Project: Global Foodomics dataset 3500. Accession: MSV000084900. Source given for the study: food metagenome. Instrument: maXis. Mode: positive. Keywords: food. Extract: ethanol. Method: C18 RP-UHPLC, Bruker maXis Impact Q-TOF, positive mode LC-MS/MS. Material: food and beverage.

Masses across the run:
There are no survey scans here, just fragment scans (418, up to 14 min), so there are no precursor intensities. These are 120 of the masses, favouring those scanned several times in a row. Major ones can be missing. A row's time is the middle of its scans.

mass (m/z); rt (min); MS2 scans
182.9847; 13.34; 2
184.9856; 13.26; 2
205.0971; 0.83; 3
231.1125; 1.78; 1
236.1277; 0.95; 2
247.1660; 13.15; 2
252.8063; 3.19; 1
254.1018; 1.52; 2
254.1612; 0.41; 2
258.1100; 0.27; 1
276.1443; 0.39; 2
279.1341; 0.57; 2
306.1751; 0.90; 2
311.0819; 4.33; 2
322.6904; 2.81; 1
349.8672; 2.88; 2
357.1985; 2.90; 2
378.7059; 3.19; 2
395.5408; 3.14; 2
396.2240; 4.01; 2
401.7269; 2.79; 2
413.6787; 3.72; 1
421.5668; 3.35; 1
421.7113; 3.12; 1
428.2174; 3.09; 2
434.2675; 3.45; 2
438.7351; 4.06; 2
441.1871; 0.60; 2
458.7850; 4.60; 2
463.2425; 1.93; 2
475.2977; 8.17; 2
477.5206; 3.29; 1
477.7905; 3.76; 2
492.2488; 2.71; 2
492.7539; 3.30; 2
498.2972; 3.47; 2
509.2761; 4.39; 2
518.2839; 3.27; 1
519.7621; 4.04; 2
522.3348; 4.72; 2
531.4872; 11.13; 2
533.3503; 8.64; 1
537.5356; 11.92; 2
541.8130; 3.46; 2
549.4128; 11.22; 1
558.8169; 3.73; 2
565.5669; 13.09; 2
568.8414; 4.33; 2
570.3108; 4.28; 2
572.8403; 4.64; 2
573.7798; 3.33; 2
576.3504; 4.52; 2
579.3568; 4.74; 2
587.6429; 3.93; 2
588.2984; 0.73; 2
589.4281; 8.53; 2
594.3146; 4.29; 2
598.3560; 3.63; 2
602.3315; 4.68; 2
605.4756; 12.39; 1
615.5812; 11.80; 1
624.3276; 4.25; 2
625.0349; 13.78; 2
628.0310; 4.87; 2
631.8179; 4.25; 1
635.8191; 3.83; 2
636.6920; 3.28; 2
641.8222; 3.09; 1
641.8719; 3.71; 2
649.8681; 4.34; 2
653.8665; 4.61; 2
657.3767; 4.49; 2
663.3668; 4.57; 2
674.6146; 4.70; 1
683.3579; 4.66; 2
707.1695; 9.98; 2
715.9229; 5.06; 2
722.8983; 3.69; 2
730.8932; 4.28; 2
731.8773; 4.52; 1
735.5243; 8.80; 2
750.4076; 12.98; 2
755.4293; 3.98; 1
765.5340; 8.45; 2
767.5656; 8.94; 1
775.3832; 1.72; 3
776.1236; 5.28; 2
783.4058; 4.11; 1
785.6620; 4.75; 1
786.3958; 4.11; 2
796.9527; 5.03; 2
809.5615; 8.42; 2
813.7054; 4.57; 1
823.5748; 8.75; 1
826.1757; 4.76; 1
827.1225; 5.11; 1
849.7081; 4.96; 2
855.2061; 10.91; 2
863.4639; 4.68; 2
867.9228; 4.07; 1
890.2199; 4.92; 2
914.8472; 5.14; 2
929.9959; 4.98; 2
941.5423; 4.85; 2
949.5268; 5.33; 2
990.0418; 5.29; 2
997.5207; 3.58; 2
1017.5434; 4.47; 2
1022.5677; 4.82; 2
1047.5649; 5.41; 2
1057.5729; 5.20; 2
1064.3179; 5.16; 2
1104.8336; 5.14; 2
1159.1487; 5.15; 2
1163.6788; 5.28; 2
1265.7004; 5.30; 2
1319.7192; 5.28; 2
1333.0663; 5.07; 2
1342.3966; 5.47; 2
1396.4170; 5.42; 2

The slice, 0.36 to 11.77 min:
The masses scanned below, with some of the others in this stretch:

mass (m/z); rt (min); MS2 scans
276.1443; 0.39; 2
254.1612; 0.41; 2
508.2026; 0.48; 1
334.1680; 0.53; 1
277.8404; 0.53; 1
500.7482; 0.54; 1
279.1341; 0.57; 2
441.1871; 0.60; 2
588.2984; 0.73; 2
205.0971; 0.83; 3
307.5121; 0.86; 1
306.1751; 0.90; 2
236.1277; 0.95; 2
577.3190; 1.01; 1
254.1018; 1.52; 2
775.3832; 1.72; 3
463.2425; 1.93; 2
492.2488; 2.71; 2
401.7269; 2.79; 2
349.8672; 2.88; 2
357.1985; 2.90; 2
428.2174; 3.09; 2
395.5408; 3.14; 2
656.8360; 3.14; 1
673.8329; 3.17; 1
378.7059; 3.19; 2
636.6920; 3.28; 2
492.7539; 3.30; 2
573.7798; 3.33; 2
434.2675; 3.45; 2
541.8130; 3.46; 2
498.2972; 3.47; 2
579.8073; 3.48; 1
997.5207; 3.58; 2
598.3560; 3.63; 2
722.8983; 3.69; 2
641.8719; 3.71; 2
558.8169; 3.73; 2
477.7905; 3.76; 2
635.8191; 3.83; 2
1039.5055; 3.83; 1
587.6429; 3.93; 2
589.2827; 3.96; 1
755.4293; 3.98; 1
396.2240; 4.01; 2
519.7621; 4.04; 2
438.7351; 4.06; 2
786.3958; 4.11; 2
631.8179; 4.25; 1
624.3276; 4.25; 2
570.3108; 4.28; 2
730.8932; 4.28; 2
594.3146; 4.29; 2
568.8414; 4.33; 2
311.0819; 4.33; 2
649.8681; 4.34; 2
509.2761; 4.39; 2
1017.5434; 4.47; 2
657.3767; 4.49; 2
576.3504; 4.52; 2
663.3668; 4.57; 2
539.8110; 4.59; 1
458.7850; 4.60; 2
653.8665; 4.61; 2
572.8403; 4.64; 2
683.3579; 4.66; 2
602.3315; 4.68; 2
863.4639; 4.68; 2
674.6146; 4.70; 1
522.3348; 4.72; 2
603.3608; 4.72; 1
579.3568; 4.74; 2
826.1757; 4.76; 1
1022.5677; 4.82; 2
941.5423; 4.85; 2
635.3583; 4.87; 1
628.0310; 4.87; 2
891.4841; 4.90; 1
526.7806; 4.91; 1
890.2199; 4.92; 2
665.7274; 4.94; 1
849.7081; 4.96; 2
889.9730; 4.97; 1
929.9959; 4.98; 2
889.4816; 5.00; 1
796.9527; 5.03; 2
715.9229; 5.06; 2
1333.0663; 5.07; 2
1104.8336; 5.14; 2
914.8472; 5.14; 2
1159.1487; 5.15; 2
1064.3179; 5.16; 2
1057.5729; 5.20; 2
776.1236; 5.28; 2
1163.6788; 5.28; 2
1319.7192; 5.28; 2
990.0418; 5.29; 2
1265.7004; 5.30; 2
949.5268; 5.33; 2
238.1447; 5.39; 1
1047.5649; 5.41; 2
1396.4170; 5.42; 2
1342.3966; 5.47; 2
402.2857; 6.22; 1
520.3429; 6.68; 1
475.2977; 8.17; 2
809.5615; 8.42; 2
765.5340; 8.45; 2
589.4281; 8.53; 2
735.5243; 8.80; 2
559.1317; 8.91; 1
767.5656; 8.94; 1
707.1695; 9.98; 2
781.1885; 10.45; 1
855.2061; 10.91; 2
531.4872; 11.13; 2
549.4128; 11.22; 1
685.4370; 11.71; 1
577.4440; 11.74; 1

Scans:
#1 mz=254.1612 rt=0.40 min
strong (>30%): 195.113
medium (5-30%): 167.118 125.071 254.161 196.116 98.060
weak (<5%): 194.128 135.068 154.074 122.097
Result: Tentatively Verpacamide A, NC(N)=NCCCC1NC(=O)C2CCCN2C1=O or a related isomer (C11H19N5O2, [M+H]+). Likely class: Carboxylic acids and derivatives.
Fragment ions: 98.060 C5H8NO+ | 125.071 C6H9N2O+ | 167.118 C9H15N2O+ (C2H5N3O lost) | 195.113 C10H15N2O2+ (CH5N3 lost) | 254.161 C11H20N5O2+ precursor

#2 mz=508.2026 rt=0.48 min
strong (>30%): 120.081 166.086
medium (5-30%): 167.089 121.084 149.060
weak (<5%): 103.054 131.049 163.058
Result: Ion formula probably C21H34NO13+. This ion alone may not settle the call.
Fragment ions: 120.081 C8H10N+ | 149.060 C9H9O2+ | 166.086 C9H12NO2+

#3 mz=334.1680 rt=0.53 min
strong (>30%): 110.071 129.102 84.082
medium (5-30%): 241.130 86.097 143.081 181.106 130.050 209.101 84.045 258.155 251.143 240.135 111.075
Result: Small ions: 130.050 C5H8NO3+, 86.097 C5H12N+, 84.082 C5H10N+, 84.045 C4H6NO+.

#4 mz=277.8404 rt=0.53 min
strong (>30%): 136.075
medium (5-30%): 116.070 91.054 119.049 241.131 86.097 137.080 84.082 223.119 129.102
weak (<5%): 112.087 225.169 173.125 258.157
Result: Unknown.

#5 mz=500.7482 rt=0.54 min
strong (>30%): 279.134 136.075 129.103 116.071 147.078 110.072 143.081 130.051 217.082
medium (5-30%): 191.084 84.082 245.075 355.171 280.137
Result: Small ions: 143.081 C6H11N2O2+, 129.103 C6H13N2O+, 116.071 C5H10NO2+, 84.082 C5H10N+.

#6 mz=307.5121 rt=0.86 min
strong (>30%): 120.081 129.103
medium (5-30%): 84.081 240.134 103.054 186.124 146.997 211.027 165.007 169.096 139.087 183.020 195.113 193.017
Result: Small ions: 103.054 C8H7+, 84.081 C5H10N+.

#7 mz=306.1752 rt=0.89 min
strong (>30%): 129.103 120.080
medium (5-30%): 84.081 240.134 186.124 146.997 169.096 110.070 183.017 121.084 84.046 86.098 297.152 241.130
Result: Small ions: 84.081 C5H10N+.

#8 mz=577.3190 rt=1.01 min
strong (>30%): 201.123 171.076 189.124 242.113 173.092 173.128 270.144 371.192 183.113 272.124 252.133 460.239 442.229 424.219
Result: [M+H]+ of C24H44N6O10; probably CC(NC(=O)C(NC(=O)C(CO)NC(=O)C(NC(=O)C(N)C(C)C)C(C)O)C(C)O)C(=O)NC(C(=O)O)C(C)C or a near isomer. Likely class: Carboxylic acids and derivatives.
Fragment ions: 171.076 C7H11N2O3+ | 173.092 C7H13N2O3+ | 173.128 C8H17N2O2+ | 183.113 C9H15N2O2+ | 189.124 C8H17N2O3+ | 201.123 C9H17N2O3+ | 242.113 C10H16N3O4+ | 270.144 C12H20N3O4+ | 272.124 C11H18N3O5+ | 424.219 C18H34NO10+ | 442.229 C19H32N5O7+ | 460.239 C19H34N5O8+

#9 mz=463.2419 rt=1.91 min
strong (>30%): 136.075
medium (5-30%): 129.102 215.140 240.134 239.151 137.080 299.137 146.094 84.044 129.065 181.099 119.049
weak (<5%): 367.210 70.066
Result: Small ions: 129.065 C5H9N2O2+, 84.044 C4H6NO+.

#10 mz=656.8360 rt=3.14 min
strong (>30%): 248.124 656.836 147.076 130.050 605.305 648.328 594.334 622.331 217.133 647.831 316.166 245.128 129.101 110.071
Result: Small ions: 147.076 C5H11N2O3+, 130.050 C5H8NO3+, 110.071 C5H8N3+.

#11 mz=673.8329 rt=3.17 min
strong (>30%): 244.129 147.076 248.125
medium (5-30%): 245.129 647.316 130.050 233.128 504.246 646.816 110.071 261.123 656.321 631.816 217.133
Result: Small ions: 147.076 C5H11N2O3+, 130.050 C5H8NO3+.

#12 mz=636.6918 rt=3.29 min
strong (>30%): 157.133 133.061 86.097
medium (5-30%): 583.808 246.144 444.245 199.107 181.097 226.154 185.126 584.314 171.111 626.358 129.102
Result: Small ions: 86.097 C5H12N+.

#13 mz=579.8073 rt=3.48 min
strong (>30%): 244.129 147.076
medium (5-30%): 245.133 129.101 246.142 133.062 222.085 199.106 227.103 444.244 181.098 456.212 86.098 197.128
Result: Small ions: 147.076 C5H11N2O3+.

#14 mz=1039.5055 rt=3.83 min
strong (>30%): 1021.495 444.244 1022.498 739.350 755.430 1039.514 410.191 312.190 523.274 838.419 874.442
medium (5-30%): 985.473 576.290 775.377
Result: Precursor loses H2O to 1021.495, 3 H2O to 985.473.

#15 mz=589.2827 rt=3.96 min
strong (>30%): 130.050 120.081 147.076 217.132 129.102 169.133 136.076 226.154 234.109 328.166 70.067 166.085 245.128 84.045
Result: Small ions: 147.076 C5H11N2O3+, 130.050 C5H8NO3+, 120.081 C8H10N+, 84.045 C4H6NO+.

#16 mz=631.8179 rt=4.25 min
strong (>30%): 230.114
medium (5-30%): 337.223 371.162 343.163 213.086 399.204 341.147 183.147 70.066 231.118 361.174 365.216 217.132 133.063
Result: Small ions: 70.066 C4H8N+.

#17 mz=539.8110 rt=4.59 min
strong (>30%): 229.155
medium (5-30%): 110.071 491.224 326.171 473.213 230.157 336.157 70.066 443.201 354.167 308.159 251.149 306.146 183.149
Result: Small ions: 110.071 C5H8N3+.

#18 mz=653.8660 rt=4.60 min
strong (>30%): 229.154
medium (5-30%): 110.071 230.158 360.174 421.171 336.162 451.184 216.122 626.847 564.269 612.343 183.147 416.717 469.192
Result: Small ions: 110.071 C5H8N3+.

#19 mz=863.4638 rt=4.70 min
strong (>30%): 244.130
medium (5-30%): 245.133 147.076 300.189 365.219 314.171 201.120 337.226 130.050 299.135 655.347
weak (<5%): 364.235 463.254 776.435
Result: Small ions: 147.076 C5H11N2O3+, 130.050 C5H8NO3+.

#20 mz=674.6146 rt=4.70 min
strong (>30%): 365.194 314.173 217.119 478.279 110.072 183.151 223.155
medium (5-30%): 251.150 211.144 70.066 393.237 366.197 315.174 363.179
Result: Small ions: 70.066 C4H8N+.

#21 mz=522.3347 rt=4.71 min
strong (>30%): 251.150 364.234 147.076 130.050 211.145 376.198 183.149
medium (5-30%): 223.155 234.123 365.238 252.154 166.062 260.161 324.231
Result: Small ions: 147.076 C5H11N2O3+, 130.050 C5H8NO3+.

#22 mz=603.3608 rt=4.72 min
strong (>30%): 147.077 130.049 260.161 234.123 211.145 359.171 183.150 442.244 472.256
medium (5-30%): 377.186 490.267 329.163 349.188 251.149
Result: Small ions: 147.077 C5H11N2O3+, 130.049 C5H8NO3+.

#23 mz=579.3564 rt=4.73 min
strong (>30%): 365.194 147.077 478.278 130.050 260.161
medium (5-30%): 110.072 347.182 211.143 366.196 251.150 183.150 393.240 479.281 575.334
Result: Small ions: 130.050 C5H8NO3+.

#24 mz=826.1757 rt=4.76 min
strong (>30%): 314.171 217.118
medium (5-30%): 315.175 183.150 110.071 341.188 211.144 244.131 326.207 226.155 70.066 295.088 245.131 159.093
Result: Small ions: 110.071 C5H8N3+, 70.066 C4H8N+.

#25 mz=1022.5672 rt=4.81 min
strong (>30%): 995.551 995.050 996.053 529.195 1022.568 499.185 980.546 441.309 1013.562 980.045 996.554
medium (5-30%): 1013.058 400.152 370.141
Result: Not annotated.

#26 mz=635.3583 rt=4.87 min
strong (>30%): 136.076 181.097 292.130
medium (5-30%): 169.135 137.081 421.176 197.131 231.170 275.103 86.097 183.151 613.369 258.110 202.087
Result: Small ions: 169.135 C9H17N2O+, 136.076 C8H10NO+, 86.097 C5H12N+.

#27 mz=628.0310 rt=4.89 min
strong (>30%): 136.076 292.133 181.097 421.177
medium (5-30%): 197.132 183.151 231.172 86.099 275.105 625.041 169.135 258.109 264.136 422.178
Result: Small ions: 136.076 C8H10NO+.

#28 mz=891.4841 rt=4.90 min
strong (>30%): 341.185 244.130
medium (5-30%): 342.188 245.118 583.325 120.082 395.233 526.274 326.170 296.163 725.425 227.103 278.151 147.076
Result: Small ions: 147.076 C5H11N2O3+, 120.082 C8H10N+.

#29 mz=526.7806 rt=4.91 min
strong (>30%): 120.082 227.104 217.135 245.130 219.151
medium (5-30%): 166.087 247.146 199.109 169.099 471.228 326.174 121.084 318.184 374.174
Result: Small ions: 166.087 C9H12NO2+, 120.082 C8H10N+.

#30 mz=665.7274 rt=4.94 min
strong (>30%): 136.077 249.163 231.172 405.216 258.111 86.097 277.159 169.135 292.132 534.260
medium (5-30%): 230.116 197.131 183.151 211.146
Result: Small ions: 136.077 C8H10NO+, 86.097 C5H12N+.

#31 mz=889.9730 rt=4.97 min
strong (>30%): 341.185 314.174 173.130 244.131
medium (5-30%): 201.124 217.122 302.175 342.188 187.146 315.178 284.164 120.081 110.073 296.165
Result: Small ions: 120.081 C8H10N+.

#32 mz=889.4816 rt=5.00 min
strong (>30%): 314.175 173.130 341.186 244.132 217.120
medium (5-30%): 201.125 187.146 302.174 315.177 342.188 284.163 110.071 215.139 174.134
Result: Ion formula probably C44H73O18+. A better scan would help confirm this. Some main peaks are unassigned, so the spectrum may be mixed.

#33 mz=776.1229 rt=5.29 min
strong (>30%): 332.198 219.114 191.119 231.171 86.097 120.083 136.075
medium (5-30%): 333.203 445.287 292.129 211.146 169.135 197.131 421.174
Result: Small ions: 86.097 C5H12N+.

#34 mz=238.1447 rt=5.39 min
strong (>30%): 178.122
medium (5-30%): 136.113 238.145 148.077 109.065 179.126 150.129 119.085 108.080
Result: Likely formula C13H19NO3 ([M+H]+, ion C13H20NO3+).
Fragment ions: 108.080 C7H10N+ | 109.065 C7H9O+ | 119.085 C9H11+ | 150.129 C10H16N+ (C3H4O3 lost) | 178.122 C11H16NO+ (C2H4O2 lost) | 238.145 C13H20NO3+ precursor

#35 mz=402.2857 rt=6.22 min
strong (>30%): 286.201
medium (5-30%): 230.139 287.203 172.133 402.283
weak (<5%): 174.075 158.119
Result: Tentatively butyl 3-[bis(3-butoxy-3-oxopropyl)amino]propanoate, CCCCOC(=O)CCN(CCC(=O)OCCCC)CCC(=O)OCCCC (C21H39NO6, [M+H]+).
Structure candidates for C21H39NO6 [M+H]+, most likely first: butyl 3-[bis(3-butoxy-3-oxopropyl)amino]propanoate, CCCCOC(=O)CCN(CCC(=O)OCCCC)CCC(=O)OCCCC (54%) | CC(C)COC(=O)CCN(CCC(=O)OCC(C)C)CCC(=O)OCC(C)C (9%) | something else (37%)
Fragment ions: 172.133 C9H18NO2+ | 230.139 C11H20NO4+ | 286.201 C15H28NO4+ | 402.283 C21H40NO6+ precursor

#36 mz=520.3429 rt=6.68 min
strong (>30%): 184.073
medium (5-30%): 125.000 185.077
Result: Probably LPC 18:2, C26H50NO7P, as [M+H]+.
Fragment ions: 125.000 C2H6O4P+ | 184.073 C5H15NO4P+

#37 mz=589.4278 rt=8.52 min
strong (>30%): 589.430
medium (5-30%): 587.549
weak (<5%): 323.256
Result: Ion formula probably C30H62NaO9+. This ion alone may not settle the call.

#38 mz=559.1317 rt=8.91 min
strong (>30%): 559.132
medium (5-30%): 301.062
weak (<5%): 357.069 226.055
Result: Likely siloxane background ion. A better scan would help confirm this.

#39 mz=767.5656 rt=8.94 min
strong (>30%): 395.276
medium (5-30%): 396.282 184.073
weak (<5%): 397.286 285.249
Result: Ion formula probably C42H80NaO10+.
Fragment ions: 395.276 C21H40NaO5+

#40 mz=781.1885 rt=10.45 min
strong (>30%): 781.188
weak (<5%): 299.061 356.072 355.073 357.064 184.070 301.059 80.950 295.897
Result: Likely siloxane background ion.

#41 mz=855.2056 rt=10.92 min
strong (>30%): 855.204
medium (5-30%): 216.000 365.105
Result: Likely siloxane background ion. A better scan would help confirm this.

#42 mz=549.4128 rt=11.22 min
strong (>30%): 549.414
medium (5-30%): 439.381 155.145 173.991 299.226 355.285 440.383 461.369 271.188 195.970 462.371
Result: The ion is C31H58NaO6+. A better scan would help confirm this.

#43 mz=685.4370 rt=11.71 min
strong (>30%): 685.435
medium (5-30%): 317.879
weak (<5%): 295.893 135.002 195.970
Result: The ion is C42H63NaO4P+. This ion alone may not settle the call.

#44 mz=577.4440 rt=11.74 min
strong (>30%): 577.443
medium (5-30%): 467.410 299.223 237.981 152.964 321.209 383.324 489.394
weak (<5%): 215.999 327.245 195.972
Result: Ion formula probably C33H62NaO6+. A better scan would help confirm this.

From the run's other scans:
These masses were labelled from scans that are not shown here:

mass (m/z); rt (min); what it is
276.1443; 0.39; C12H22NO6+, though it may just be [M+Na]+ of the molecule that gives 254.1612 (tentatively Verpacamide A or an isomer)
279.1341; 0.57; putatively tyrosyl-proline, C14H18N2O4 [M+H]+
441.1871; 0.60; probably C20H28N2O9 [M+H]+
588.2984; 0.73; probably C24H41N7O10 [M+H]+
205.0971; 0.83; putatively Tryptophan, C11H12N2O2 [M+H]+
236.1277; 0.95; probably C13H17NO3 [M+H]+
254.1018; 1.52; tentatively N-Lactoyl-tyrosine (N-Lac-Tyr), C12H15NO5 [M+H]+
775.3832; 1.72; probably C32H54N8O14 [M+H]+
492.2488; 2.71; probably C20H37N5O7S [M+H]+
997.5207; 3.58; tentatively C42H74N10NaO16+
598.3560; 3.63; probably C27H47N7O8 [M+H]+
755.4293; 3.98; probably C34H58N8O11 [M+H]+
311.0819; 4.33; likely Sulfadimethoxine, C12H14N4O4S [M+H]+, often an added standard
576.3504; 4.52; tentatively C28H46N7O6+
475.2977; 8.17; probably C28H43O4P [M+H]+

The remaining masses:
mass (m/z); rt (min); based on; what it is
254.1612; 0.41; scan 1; tentatively Verpacamide A or an isomer, C11H19N5O2 [M+H]+
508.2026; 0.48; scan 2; tentatively C21H34NO13+
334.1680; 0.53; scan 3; unknown
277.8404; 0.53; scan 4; unknown
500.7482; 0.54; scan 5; unknown
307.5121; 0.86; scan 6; unknown
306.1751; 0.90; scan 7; unknown
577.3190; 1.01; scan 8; likely CC(NC(=O)C(NC(=O)C(CO)NC(=O)C(NC(=O)C(N)C(C)C)C(C)O)C(C)O)C(=O)NC(C(=O)O)C(C)C or an isomer, C24H44N6O10 [M+H]+
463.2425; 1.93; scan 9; unknown
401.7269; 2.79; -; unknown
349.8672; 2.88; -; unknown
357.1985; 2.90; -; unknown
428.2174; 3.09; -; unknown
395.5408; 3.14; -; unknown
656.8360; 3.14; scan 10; unknown
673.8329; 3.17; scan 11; unknown
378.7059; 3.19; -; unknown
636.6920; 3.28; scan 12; unknown
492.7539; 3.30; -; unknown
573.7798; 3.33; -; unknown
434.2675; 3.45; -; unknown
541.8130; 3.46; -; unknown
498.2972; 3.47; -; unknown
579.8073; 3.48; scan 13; unknown
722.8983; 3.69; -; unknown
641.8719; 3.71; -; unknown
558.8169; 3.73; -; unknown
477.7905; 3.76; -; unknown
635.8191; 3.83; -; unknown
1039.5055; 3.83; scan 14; unknown
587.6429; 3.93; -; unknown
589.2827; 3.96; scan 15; unknown
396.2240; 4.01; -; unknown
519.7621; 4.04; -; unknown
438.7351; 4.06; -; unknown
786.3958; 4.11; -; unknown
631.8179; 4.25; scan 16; unknown
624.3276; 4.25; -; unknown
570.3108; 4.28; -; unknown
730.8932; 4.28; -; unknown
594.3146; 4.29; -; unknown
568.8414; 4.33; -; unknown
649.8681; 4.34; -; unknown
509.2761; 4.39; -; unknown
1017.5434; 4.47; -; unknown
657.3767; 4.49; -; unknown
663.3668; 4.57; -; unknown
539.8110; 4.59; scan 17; unknown
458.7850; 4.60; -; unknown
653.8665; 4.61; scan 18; unknown
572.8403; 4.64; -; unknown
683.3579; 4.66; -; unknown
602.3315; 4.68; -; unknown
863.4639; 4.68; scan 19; unknown
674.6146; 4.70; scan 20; unknown
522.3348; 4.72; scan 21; unknown
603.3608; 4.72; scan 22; unknown
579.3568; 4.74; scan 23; unknown
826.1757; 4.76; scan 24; unknown
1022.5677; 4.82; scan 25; unknown
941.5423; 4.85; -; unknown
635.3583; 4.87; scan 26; unknown
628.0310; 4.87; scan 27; unknown
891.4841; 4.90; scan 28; unknown
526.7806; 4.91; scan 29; unknown
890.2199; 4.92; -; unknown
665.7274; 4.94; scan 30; unknown
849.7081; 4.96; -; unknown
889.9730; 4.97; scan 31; unknown
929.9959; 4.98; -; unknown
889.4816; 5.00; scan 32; tentatively C44H73O18+ (the spectrum may be mixed)
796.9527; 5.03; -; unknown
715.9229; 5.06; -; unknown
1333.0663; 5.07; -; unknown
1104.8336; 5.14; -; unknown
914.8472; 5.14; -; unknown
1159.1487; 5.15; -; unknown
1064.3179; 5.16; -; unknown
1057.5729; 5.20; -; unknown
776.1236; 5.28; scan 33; unknown
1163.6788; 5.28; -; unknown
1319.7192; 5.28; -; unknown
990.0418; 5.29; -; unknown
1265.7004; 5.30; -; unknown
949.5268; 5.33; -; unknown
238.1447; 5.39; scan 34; probably C13H19NO3 [M+H]+
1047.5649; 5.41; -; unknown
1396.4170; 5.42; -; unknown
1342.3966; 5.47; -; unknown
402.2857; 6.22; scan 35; tentatively butyl 3-[bis(3-butoxy-3-oxopropyl)amino]propanoate, C21H39NO6 [M+H]+, usually a lab contaminant
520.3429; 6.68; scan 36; likely LPC 18:2, C26H50NO7P [M+H]+
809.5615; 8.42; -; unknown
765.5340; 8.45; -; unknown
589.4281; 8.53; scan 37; tentatively C30H62NaO9+
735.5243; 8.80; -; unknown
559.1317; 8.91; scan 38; probably a siloxane background ion
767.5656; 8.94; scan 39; tentatively C42H80NaO10+
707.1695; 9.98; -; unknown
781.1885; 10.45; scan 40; probably a siloxane background ion
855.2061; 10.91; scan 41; probably a siloxane background ion
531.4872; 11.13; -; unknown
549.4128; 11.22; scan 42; probably C31H58NaO6+
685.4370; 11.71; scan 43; probably C42H63NaO4P+
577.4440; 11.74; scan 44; tentatively C33H62NaO6+